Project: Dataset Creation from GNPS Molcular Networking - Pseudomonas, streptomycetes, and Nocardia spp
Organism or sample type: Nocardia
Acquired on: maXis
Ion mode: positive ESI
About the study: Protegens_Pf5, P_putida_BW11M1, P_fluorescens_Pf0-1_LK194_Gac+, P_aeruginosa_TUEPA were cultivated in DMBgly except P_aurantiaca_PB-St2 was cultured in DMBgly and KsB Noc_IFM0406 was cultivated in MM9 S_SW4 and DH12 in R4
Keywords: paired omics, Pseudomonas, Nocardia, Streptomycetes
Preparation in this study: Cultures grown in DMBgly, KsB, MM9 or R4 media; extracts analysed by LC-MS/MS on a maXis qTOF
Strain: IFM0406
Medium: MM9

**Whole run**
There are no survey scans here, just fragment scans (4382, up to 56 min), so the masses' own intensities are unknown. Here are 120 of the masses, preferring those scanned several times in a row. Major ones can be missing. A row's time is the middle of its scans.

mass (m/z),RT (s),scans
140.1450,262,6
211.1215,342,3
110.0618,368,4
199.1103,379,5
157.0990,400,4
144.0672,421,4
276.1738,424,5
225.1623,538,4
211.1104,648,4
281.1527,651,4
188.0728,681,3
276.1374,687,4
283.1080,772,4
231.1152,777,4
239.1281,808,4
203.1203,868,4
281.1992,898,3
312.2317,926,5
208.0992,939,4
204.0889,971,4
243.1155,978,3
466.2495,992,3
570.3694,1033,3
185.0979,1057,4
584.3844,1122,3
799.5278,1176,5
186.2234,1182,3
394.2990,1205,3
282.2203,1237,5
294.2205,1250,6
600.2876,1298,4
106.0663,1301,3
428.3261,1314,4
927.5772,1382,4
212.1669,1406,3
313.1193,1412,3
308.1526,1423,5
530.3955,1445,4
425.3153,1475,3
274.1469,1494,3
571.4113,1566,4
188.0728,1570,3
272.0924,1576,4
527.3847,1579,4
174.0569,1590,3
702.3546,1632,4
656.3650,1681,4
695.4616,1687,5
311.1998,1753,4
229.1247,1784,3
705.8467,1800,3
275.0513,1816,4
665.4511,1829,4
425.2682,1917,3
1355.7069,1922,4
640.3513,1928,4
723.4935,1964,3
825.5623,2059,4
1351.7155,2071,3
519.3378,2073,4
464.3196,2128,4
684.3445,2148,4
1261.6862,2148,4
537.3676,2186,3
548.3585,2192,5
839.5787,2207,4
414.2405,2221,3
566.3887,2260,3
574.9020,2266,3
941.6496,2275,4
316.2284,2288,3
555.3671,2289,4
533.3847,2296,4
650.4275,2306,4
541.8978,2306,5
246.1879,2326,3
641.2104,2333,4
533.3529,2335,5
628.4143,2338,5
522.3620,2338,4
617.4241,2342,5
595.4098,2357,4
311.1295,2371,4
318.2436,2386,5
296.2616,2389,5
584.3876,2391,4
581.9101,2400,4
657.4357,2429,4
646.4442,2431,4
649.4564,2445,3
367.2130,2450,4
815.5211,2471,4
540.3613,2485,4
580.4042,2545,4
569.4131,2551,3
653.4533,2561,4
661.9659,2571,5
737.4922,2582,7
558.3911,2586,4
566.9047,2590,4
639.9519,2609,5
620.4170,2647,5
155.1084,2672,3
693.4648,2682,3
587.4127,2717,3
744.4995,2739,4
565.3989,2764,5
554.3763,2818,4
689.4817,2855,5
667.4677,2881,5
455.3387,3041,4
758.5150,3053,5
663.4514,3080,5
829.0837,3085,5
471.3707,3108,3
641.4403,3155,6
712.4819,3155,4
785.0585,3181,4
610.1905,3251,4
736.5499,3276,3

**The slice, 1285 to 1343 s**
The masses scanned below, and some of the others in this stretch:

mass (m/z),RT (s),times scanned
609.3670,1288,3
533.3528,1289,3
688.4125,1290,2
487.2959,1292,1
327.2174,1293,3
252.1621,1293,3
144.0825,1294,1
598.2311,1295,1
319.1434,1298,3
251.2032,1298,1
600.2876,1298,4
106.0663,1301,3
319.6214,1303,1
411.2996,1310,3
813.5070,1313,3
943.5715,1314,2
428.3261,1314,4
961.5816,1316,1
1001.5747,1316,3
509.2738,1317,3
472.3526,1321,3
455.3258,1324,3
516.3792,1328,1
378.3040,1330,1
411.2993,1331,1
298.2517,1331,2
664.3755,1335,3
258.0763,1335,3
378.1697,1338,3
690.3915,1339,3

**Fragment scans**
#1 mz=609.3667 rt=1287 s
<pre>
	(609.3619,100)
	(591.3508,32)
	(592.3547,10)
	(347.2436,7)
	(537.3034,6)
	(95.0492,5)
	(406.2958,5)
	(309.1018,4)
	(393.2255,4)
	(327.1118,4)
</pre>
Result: Precursor loses H2O to 591.3508. No confident formula. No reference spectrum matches.

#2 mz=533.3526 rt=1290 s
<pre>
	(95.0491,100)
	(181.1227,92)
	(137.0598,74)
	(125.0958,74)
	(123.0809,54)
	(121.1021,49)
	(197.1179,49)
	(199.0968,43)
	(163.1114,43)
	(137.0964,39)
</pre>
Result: Tentative composition C31H49O7+.
Peak formulas, by exact mass:
- m/z 199.0968 C10H15O4+
- m/z 197.1179 C11H17O3+
- m/z 181.1227 C11H17O2+
- m/z 163.1114 C11H15O+
- m/z 137.0964 C9H13O+
- m/z 137.0598 C8H9O2+
- m/z 125.0958 C8H13O+
- m/z 123.0809 C8H11O+
- m/z 121.1021 C9H13+
- m/z 95.0491 C6H7O+

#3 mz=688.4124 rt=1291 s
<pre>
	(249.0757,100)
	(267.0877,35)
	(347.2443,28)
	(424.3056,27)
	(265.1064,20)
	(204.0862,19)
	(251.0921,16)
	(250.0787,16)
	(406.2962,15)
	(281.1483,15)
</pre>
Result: Ranked ion formulas (unconfirmed): C38H58NO10+, score 0.15. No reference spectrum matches.

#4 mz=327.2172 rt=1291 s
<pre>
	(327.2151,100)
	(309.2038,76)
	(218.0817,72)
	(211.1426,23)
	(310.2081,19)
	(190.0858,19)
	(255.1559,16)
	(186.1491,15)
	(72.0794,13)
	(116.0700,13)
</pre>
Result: Precursor loses H2O to 309.2038. Fragments with one fitting formula: 116.0700 C5H10NO2+. No confident formula. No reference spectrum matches.

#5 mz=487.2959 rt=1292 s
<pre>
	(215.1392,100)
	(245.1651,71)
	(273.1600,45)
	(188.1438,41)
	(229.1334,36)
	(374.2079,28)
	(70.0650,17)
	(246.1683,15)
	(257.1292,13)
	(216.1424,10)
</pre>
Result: C26H39N4O5+; most likely C26H38N4O5 as [M+H]+. No structure assigned.
Peak formulas, by exact mass:
- m/z 374.2079 C20H28N3O4+
- m/z 273.1600 C16H21N2O2+
- m/z 257.1292 C15H17N2O2+
- m/z 245.1651 C15H21N2O+
- m/z 229.1334 C14H17N2O+
- m/z 215.1392 C10H19N2O3+
- m/z 188.1438 C13H18N+
- m/z 70.0650 C4H8N+

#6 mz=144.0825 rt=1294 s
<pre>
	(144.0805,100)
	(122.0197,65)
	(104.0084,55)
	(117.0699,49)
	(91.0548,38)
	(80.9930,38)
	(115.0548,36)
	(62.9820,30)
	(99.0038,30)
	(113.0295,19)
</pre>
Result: Composition C10H10N+; not identified further. Some main peaks are unassigned, so the spectrum may be mixed.

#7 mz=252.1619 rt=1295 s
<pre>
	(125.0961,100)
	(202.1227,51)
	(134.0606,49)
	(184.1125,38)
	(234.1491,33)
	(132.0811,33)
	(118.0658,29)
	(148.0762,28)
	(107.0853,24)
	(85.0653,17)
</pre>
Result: C14H22NO3+; most likely C14H21NO3 as [M+H]+. No structure assigned.
Peak formulas, by exact mass:
- m/z 234.1491 C14H20NO2+ loss of H2O
- m/z 202.1227 C13H16NO+
- m/z 184.1125 C13H14N+
- m/z 148.0762 C9H10NO+
- m/z 134.0606 C8H8NO+
- m/z 132.0811 C9H10N+
- m/z 125.0961 C8H13O+
- m/z 118.0658 C8H8N+
- m/z 107.0853 C8H11+
- m/z 85.0653 C5H9O+

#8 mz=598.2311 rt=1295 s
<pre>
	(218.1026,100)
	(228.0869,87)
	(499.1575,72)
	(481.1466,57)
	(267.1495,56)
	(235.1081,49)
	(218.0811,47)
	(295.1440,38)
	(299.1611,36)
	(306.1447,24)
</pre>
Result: No confident formula. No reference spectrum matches.

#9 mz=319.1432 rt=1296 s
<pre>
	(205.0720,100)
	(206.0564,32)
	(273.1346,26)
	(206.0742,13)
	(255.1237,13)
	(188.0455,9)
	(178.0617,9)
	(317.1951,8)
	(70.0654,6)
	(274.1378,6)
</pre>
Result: C15H19N4O4+; most likely C15H18N4O4 as [M+H]+. No structure assigned.
Structure candidates for C15H18N4O4 [M+H]+, most likely first:
- CCC(C)C(NC(=O)c1ccc2nc(C)[nH]c(=O)c2n1)C(=O)O (in silico): 0.15
- other: 0.85
Peak formulas, by exact mass:
- m/z 273.1346 C14H17N4O2+ loss of CH2O2
- m/z 255.1237 C14H15N4O+ loss of CH2O2 + H2O
- m/z 206.0564 C9H8N3O3+
- m/z 205.0720 C9H9N4O2+
- m/z 188.0455 C9H6N3O2+
- m/z 178.0617 C8H8N3O2+
- m/z 70.0654 C4H8N+

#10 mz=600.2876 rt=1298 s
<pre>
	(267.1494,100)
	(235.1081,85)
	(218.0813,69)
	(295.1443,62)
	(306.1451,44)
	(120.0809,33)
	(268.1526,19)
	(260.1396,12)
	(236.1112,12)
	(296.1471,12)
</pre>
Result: C33H38N5O6+; most likely C33H37N5O6 as [M+H]+. No structure assigned. Class: Polypeptides.
Peak formulas, by exact mass:
- m/z 306.1451 C15H20N3O4+
- m/z 295.1443 C18H19N2O2+
- m/z 267.1494 C17H19N2O+
- m/z 260.1396 C14H18N3O2+
- m/z 235.1081 C12H15N2O3+
- m/z 218.0813 C12H12NO3+
- m/z 120.0809 C8H10N+

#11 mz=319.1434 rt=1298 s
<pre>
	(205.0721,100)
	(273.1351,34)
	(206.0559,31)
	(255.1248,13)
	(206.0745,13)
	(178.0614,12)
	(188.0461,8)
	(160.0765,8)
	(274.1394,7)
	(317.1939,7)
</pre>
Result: C15H19N4O4+; most likely C15H18N4O4 as [M+H]+. No structure assigned. Class: Carboxylic acids and derivatives.
Structure candidates for C15H18N4O4 [M+H]+, most likely first:
- CCC(C)C(NC(=O)c1ccc2nc(C)[nH]c(=O)c2n1)C(=O)O (in silico): 0.15
- other: 0.85
Peak formulas, by exact mass:
- m/z 273.1351 C14H17N4O2+ loss of CH2O2
- m/z 255.1248 C14H15N4O+ loss of CH2O2 + H2O
- m/z 206.0559 C9H8N3O3+
- m/z 205.0721 C9H9N4O2+
- m/z 188.0461 C9H6N3O2+
- m/z 178.0614 C8H8N3O2+
- m/z 160.0765 C10H10NO+

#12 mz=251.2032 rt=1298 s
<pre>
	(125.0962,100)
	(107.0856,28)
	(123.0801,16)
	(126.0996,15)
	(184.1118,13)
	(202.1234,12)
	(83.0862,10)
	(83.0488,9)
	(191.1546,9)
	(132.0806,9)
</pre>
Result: Tentative composition C16H27O2+.
Structure candidates for C16H26O2 [M+H]+, most likely first:
- C=CC1(C)CCC(C)(C(C)C(=O)CC=C(C)C)O1: 0.14
- (6-methylcyclohex-3-en-1-yl)methyl 2-ethylhex-2-enoate, CCCC=C(CC)C(=O)OCC1CC=CCC1C: 0.04
- Sclareolide, CC1(C)CCCC2(C)C1CCC1(C)OC(=O)CC12: 0.03
- other: 0.79
Peak formulas, by exact mass:
- m/z 125.0962 C8H13O+
- m/z 123.0801 C8H11O+
- m/z 107.0856 C8H11+
- m/z 83.0862 C6H11+
- m/z 83.0488 C5H7O+

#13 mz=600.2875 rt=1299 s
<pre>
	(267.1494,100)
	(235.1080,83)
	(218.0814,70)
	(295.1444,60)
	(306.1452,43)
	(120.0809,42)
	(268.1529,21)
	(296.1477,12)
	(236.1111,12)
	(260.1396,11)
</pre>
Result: C33H38N5O6+; most likely C33H37N5O6 as [M+H]+. No structure assigned. Class: Polypeptides.
Peak formulas, by exact mass:
- m/z 306.1452 C15H20N3O4+
- m/z 295.1444 C18H19N2O2+
- m/z 267.1494 C17H19N2O+
- m/z 260.1396 C14H18N3O2+
- m/z 235.1080 C12H15N2O3+
- m/z 218.0814 C12H12NO3+
- m/z 120.0809 C8H10N+

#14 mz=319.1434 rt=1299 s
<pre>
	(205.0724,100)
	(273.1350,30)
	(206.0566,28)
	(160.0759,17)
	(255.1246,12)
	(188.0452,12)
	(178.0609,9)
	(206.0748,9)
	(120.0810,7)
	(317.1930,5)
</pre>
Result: C15H19N4O4+; most likely C15H18N4O4 as [M+H]+. No structure assigned. Class: Carboxylic acids and derivatives.
Structure candidates for C15H18N4O4 [M+H]+, most likely first:
- CCC(C)C(NC(=O)c1ccc2nc(C)[nH]c(=O)c2n1)C(=O)O (in silico): 0.15
- other: 0.85
Peak formulas, by exact mass:
- m/z 273.1350 C14H17N4O2+ loss of CH2O2
- m/z 255.1246 C14H15N4O+ loss of CH2O2 + H2O
- m/z 206.0566 C9H8N3O3+
- m/z 205.0724 C9H9N4O2+
- m/z 188.0452 C9H6N3O2+
- m/z 178.0609 C8H8N3O2+
- m/z 160.0759 C10H10NO+
- m/z 120.0810 C8H10N+

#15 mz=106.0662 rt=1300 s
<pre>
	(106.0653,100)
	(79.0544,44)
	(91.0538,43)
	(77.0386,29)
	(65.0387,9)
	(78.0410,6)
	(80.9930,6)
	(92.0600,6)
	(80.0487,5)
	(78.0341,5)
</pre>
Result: C7H8N+; most likely C7H7N as [M+H]+. No structure assigned.
Peak formulas, by exact mass:
- m/z 106.0653 C7H8N+ precursor
- m/z 80.0487 C5H6N+ loss of C2H2
- m/z 79.0544 C6H7+ loss of HCN
- m/z 78.0341 C5H4N+ loss of C2H4
- m/z 77.0386 C6H5+ loss of CH3N
- m/z 65.0387 C5H5+ loss of C2H3N

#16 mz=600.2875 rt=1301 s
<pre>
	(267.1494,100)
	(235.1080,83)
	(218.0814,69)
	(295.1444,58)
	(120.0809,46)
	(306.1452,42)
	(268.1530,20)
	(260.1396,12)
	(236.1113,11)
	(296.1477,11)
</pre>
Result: C33H38N5O6+; most likely C33H37N5O6 as [M+H]+. No structure assigned. Class: Polypeptides.
Peak formulas, by exact mass:
- m/z 306.1452 C15H20N3O4+
- m/z 295.1444 C18H19N2O2+
- m/z 267.1494 C17H19N2O+
- m/z 260.1396 C14H18N3O2+
- m/z 235.1080 C12H15N2O3+
- m/z 218.0814 C12H12NO3+
- m/z 120.0809 C8H10N+

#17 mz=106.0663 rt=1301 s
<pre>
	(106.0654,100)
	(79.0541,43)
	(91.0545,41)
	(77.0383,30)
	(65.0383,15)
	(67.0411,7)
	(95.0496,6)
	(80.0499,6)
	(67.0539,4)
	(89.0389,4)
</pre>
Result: Composition C7H8N+; not identified further.
Peak formulas, by exact mass:
- m/z 106.0654 C7H8N+ precursor
- m/z 89.0389 C7H5+ loss of NH3
- m/z 80.0499 C5H6N+ loss of C2H2
- m/z 79.0541 C6H7+ loss of HCN
- m/z 77.0383 C6H5+ loss of CH3N
- m/z 67.0539 C5H7+ loss of C2HN
- m/z 65.0383 C5H5+ loss of C2H3N

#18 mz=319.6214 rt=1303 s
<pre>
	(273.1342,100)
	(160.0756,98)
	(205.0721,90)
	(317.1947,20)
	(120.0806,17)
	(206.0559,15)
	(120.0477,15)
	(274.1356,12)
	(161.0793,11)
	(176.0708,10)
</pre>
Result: No confident formula. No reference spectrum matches.

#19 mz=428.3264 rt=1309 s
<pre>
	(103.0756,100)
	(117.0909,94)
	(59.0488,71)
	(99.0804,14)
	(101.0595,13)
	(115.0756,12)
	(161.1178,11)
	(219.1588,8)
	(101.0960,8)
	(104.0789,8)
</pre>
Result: C20H46NO8+; most likely C20H42O8 as [M+NH4]+. No structure assigned. Class: Organooxygen compounds.
Peak formulas, by exact mass:
- m/z 219.1588 C11H23O4+
- m/z 161.1178 C8H17O3+
- m/z 117.0909 C6H13O2+
- m/z 115.0756 C6H11O2+
- m/z 103.0756 C5H11O2+
- m/z 101.0960 C6H13O+
- m/z 101.0595 C5H9O2+
- m/z 99.0804 C6H11O+
- m/z 59.0488 C3H7O+

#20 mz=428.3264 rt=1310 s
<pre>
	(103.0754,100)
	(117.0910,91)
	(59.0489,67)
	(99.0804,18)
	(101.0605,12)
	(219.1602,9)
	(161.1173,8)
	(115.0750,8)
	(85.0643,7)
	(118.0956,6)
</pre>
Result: C20H46NO8+; most likely C20H42O8 as [M+NH4]+. No structure assigned. Class: Organooxygen compounds.
Peak formulas, by exact mass:
- m/z 219.1602 C11H23O4+
- m/z 161.1173 C8H17O3+
- m/z 117.0910 C6H13O2+
- m/z 115.0750 C6H11O2+
- m/z 103.0754 C5H11O2+
- m/z 101.0605 C5H9O2+
- m/z 99.0804 C6H11O+
- m/z 85.0643 C5H9O+
- m/z 59.0489 C3H7O+

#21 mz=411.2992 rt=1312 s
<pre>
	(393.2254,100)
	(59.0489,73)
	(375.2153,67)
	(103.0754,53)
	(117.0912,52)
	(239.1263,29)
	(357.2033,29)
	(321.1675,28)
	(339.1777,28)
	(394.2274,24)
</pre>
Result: C20H43O8+; most likely C20H42O8 as [M+H]+. No structure assigned. Some main peaks are unassigned, so the spectrum may be mixed.

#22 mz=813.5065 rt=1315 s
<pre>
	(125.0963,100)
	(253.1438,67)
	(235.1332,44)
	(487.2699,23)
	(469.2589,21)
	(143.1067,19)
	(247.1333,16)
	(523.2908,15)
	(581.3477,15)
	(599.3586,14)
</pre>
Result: C43H73O14+; most likely C43H72O14 as [M+H]+. No structure assigned.
Peak formulas, by exact mass:
- m/z 523.2908 C28H43O9+
- m/z 253.1438 C14H21O4+
- m/z 247.1333 C15H19O3+
- m/z 235.1332 C14H19O3+
- m/z 143.1067 C8H15O2+
- m/z 125.0963 C8H13O+

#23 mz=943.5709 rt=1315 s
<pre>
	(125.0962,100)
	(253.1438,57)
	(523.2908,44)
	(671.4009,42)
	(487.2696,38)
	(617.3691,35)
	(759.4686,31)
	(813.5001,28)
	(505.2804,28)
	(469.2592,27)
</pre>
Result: Tentative composition C49H83O17+.
Peak formulas, by exact mass:
- m/z 813.5001 C43H73O14+
- m/z 759.4686 C36H71O16+
- m/z 671.4009 C35H59O12+
- m/z 617.3691 C35H53O9+
- m/z 523.2908 C28H43O9+
- m/z 505.2804 C28H41O8+
- m/z 487.2696 C28H39O7+
- m/z 469.2592 C28H37O6+
- m/z 253.1438 C14H21O4+
- m/z 125.0962 C8H13O+

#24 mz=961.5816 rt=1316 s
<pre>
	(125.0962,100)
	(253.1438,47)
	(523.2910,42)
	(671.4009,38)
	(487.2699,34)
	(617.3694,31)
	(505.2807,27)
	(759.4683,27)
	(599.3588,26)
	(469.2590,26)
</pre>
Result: Tentative composition C49H85O18+.
Peak formulas, by exact mass:
- m/z 671.4009 C35H59O12+
- m/z 505.2807 C28H41O8+
- m/z 487.2699 C28H39O7+
- m/z 469.2590 C28H37O6+
- m/z 253.1438 C14H21O4+
- m/z 125.0962 C8H13O+

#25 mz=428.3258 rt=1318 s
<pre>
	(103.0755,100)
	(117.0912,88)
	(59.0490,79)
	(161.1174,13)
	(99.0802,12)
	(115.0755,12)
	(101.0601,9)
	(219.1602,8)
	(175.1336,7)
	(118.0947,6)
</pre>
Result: C20H46NO8+; most likely C20H42O8 as [M+NH4]+. No structure assigned. Class: Organooxygen compounds.
Peak formulas, by exact mass:
- m/z 219.1602 C11H23O4+
- m/z 175.1336 C9H19O3+
- m/z 161.1174 C8H17O3+
- m/z 117.0912 C6H13O2+
- m/z 115.0755 C6H11O2+
- m/z 103.0755 C5H11O2+
- m/z 101.0601 C5H9O2+
- m/z 99.0802 C6H11O+
- m/z 59.0490 C3H7O+

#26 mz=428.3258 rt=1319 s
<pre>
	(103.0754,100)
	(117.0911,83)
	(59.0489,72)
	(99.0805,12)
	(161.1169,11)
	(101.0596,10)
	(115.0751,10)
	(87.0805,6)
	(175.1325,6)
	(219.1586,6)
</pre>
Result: C20H46NO8+; most likely C20H42O8 as [M+NH4]+. No structure assigned. Class: Organooxygen compounds.
Peak formulas, by exact mass:
- m/z 219.1586 C11H23O4+
- m/z 175.1325 C9H19O3+
- m/z 161.1169 C8H17O3+
- m/z 117.0911 C6H13O2+
- m/z 115.0751 C6H11O2+
- m/z 103.0754 C5H11O2+
- m/z 101.0596 C5H9O2+
- m/z 99.0805 C6H11O+
- m/z 87.0805 C5H11O+
- m/z 59.0489 C3H7O+

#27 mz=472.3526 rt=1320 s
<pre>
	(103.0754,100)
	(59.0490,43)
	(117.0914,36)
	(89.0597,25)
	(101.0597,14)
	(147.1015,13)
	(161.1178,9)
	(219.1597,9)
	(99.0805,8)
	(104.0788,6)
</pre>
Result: C22H50NO9+; most likely C22H46O9 as [M+NH4]+. No structure assigned. Class: Organooxygen compounds.
Peak formulas, by exact mass:
- m/z 219.1597 C11H23O4+
- m/z 161.1178 C8H17O3+
- m/z 147.1015 C7H15O3+
- m/z 117.0914 C6H13O2+
- m/z 103.0754 C5H11O2+
- m/z 101.0597 C5H9O2+
- m/z 99.0805 C6H11O+
- m/z 89.0597 C4H9O2+
- m/z 59.0490 C3H7O+

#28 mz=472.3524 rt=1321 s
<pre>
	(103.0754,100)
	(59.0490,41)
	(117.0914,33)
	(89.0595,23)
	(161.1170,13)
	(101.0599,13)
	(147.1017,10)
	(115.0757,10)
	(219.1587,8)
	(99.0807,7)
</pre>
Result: C22H50NO9+; most likely C22H46O9 as [M+NH4]+. No structure assigned. Class: Organooxygen compounds.
Peak formulas, by exact mass:
- m/z 219.1587 C11H23O4+
- m/z 161.1170 C8H17O3+
- m/z 147.1017 C7H15O3+
- m/z 117.0914 C6H13O2+
- m/z 115.0757 C6H11O2+
- m/z 103.0754 C5H11O2+
- m/z 101.0599 C5H9O2+
- m/z 99.0807 C6H11O+
- m/z 89.0595 C4H9O2+
- m/z 59.0490 C3H7O+

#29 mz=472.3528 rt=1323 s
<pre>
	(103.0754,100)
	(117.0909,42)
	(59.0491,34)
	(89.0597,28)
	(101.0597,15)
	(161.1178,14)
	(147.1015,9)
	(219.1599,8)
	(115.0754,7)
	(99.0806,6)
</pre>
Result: C22H50NO9+; most likely C22H46O9 as [M+NH4]+. No structure assigned.
Peak formulas, by exact mass:
- m/z 219.1599 C11H23O4+
- m/z 161.1178 C8H17O3+
- m/z 147.1015 C7H15O3+
- m/z 117.0909 C6H13O2+
- m/z 115.0754 C6H11O2+
- m/z 103.0754 C5H11O2+
- m/z 101.0597 C5H9O2+
- m/z 99.0806 C6H11O+
- m/z 89.0597 C4H9O2+
- m/z 59.0491 C3H7O+

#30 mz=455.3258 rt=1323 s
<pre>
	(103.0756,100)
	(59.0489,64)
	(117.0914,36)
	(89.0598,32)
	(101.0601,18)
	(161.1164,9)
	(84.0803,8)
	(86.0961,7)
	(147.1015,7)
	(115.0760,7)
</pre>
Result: Appears at about the same time as scan 27, and together they fit one molecule, C22H46O9, as [M+NH4]+ there and [M+H]+ here. So this ion is probably C22H47O9+.
Structure candidates for C22H46O9 [M+H]+, most likely first:
- OCCCOCCCOCCCOCCCOCCCOCCCOCCOCCO (in silico): 0.06
- CC(CO)OCC(C)OCC(C)OCC(C)OCC(C)OCC(C)OCCOCCO (in silico): 0.05
- other: 0.89
Peak formulas, by exact mass:
- m/z 161.1164 C8H17O3+
- m/z 147.1015 C7H15O3+
- m/z 117.0914 C6H13O2+
- m/z 115.0760 C6H11O2+
- m/z 103.0756 C5H11O2+
- m/z 101.0601 C5H9O2+
- m/z 89.0598 C4H9O2+
- m/z 59.0489 C3H7O+

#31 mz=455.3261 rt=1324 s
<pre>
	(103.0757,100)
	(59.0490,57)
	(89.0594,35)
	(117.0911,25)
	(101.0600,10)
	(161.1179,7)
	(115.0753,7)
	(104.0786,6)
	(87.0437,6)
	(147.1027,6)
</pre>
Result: Appears at about the same time as scan 27, and together they fit one molecule, C22H46O9, as [M+NH4]+ there and [M+H]+ here. The ion is then C22H47O9+.
Peak formulas, by exact mass:
- m/z 161.1179 C8H17O3+
- m/z 147.1027 C7H15O3+
- m/z 117.0911 C6H13O2+
- m/z 115.0753 C6H11O2+
- m/z 103.0757 C5H11O2+
- m/z 101.0600 C5H9O2+
- m/z 89.0594 C4H9O2+
- m/z 87.0437 C4H7O2+
- m/z 59.0490 C3H7O+

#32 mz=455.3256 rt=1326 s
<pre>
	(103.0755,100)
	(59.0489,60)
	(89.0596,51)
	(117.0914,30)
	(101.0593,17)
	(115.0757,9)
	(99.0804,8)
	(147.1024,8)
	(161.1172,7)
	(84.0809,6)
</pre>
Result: Comes out with scan 27, and together they fit one molecule, C22H46O9, as [M+NH4]+ there and [M+H]+ here. The ion is then C22H47O9+.
Peak formulas, by exact mass:
- m/z 161.1172 C8H17O3+
- m/z 147.1024 C7H15O3+
- m/z 117.0914 C6H13O2+
- m/z 115.0757 C6H11O2+
- m/z 103.0755 C5H11O2+
- m/z 101.0593 C5H9O2+
- m/z 99.0804 C6H11O+
- m/z 89.0596 C4H9O2+
- m/z 59.0489 C3H7O+

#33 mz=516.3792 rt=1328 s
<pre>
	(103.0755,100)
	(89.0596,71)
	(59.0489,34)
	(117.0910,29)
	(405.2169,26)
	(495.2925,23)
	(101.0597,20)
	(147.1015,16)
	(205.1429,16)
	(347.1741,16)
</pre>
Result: C24H54NO10+; most likely C24H50O10 as [M+NH4]+. No structure assigned.
Peak formulas, by exact mass:
- m/z 205.1429 C10H21O4+
- m/z 147.1015 C7H15O3+
- m/z 117.0910 C6H13O2+
- m/z 103.0755 C5H11O2+
- m/z 101.0597 C5H9O2+
- m/z 89.0596 C4H9O2+
- m/z 59.0489 C3H7O+

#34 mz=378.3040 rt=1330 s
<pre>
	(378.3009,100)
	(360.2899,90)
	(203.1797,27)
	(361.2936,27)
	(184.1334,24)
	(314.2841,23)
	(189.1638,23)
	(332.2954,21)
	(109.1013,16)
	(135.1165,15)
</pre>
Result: Composition C23H40NO3+; not identified further.
Peak formulas, by exact mass:
- m/z 378.3009 C23H40NO3+ precursor
- m/z 360.2899 C23H38NO2+ loss of H2O
- m/z 332.2954 C22H38NO+ loss of CH2O2
- m/z 314.2841 C22H36N+ loss of CH2O2 + H2O
- m/z 203.1797 C15H23+
- m/z 189.1638 C14H21+
- m/z 184.1334 C10H18NO2+
- m/z 135.1165 C10H15+
- m/z 109.1013 C8H13+

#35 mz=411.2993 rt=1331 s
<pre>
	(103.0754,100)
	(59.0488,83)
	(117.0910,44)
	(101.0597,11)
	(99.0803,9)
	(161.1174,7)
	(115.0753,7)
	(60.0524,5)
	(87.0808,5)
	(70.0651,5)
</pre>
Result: Level 3: related to the [M+H]+ ion of PPG (7), CC(O)COC(C)COC(C)COC(C)COC(C)COC(C)COC(C)CO, with -CH2 (-14.0157 Da). Formula C20H42O8, [M+H]+. The link is tentative.
Peak formulas, by exact mass:
- m/z 161.1174 C8H17O3+
- m/z 117.0910 C6H13O2+
- m/z 103.0754 C5H11O2+
- m/z 99.0803 C6H11O+
- m/z 87.0808 C5H11O+
- m/z 59.0488 C3H7O+

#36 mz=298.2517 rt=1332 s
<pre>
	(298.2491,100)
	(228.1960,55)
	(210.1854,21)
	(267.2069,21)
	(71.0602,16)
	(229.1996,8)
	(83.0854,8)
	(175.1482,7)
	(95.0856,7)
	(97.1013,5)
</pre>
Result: Precursor loses CH5N to 267.2069. Fragments with one fitting formula: 97.1013 C7H13+, 95.0856 C7H11+, 83.0854 C6H11+, 71.0602 C3H7N2+. Ranked ion formulas (unconfirmed): C16H32N3O2+, score 0.19. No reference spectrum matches.

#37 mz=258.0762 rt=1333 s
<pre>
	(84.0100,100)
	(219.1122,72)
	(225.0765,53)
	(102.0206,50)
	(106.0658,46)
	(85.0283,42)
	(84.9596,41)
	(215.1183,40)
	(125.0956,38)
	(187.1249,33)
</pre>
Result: Fragments with one fitting formula: 106.0658 C7H8N+, 85.0283 C4H5O2+. No confident formula. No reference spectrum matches.

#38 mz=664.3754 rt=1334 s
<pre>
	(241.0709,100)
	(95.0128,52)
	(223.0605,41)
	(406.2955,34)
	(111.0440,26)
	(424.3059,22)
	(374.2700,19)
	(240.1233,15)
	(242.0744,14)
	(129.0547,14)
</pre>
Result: C35H54NO11+; most likely C35H53NO11 as [M+H]+. No structure assigned.
Peak formulas, by exact mass:
- m/z 424.3059 C24H42NO5+
- m/z 406.2955 C24H40NO4+
- m/z 374.2700 C23H36NO3+
- m/z 241.0709 C11H13O6+
- m/z 240.1233 C12H18NO4+
- m/z 223.0605 C11H11O5+
- m/z 129.0547 C6H9O3+
- m/z 111.0440 C6H7O2+
- m/z 95.0128 C5H3O2+

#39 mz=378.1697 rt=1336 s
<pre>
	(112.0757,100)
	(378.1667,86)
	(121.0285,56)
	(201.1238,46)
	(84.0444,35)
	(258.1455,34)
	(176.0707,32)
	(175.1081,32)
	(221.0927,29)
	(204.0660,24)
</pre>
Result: C18H24N3O6+; most likely C18H23N3O6 as [M+H]+. No structure assigned. Class: Carboxylic acids and derivatives.
Structure candidates for C18H23N3O6 [M+H]+, most likely first:
- CC1OC(c2ccccc2O)=NC1C(=O)NC(CCCCNC=O)C(=O)O (in silico): 0.12
- other: 0.88
Peak formulas, by exact mass:
- m/z 378.1667 C18H24N3O6+ precursor
- m/z 258.1455 C11H20N3O4+
- m/z 221.0927 C11H13N2O3+
- m/z 204.0660 C11H10NO3+
- m/z 201.1238 C9H17N2O3+
- m/z 176.0707 C10H10NO2+
- m/z 175.1081 C7H15N2O3+
- m/z 121.0285 C7H5O2+
- m/z 112.0757 C6H10NO+
- m/z 84.0444 C4H6NO+

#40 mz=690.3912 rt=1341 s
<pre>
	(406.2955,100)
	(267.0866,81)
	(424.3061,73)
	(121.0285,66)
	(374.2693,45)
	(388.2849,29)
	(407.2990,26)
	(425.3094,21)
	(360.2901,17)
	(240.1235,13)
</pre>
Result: C37H56NO11+; most likely C37H55NO11 as [M+H]+. No structure assigned.
Peak formulas, by exact mass:
- m/z 424.3061 C24H42NO5+
- m/z 406.2955 C24H40NO4+
- m/z 388.2849 C24H38NO3+
- m/z 374.2693 C23H36NO3+
- m/z 360.2901 C23H38NO2+
- m/z 267.0866 C13H15O6+
- m/z 240.1235 C12H18NO4+
- m/z 121.0285 C7H5O2+

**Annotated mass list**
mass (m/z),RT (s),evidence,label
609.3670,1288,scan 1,no label
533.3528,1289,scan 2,tentatively C31H49O7+
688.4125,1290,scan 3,no label
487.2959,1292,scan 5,probably C26H38N4O5 [M+H]+
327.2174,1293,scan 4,no label
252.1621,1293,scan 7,probably C14H21NO3 [M+H]+
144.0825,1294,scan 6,probably C10H10N+ (the spectrum may be mixed)
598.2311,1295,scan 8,no label
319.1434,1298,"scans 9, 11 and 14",probably C15H18N4O4 [M+H]+
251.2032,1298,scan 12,tentatively C16H27O2+
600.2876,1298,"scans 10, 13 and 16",probably C33H37N5O6 [M+H]+
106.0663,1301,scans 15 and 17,probably C7H7N [M+H]+
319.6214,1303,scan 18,no label
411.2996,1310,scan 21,probably C20H42O8 [M+H]+ (the spectrum may be mixed)
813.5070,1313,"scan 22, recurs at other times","probably C43H72O14 [M+H]+ (perhaps background, or a peak's tail)"
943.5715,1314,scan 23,tentatively C49H83O17+
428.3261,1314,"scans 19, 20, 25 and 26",probably C20H42O8 [M+NH4]+
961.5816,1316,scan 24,tentatively C49H85O18+
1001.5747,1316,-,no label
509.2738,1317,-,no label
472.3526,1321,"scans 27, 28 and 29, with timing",probably [M+NH4]+ of the molecule that gives 455.3258 (C22H46O9)
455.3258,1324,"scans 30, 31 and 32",probably C22H46O9 [M+H]+
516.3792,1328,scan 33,probably C24H50O10 [M+NH4]+
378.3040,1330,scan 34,C23H40NO3+
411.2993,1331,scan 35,probably C20H42O8 [M+H]+
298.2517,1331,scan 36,no label
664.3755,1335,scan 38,probably C35H53NO11 [M+H]+
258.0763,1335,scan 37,no label
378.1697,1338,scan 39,probably C18H23N3O6 [M+H]+
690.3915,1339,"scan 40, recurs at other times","probably C37H55NO11 [M+H]+ (perhaps background, or a peak's tail)"

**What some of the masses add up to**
- At 1324 s, 2 masses probably come from one molecule, C22H46O9: 455.3258 [M+H]+ and 472.3526 [M+NH4]+.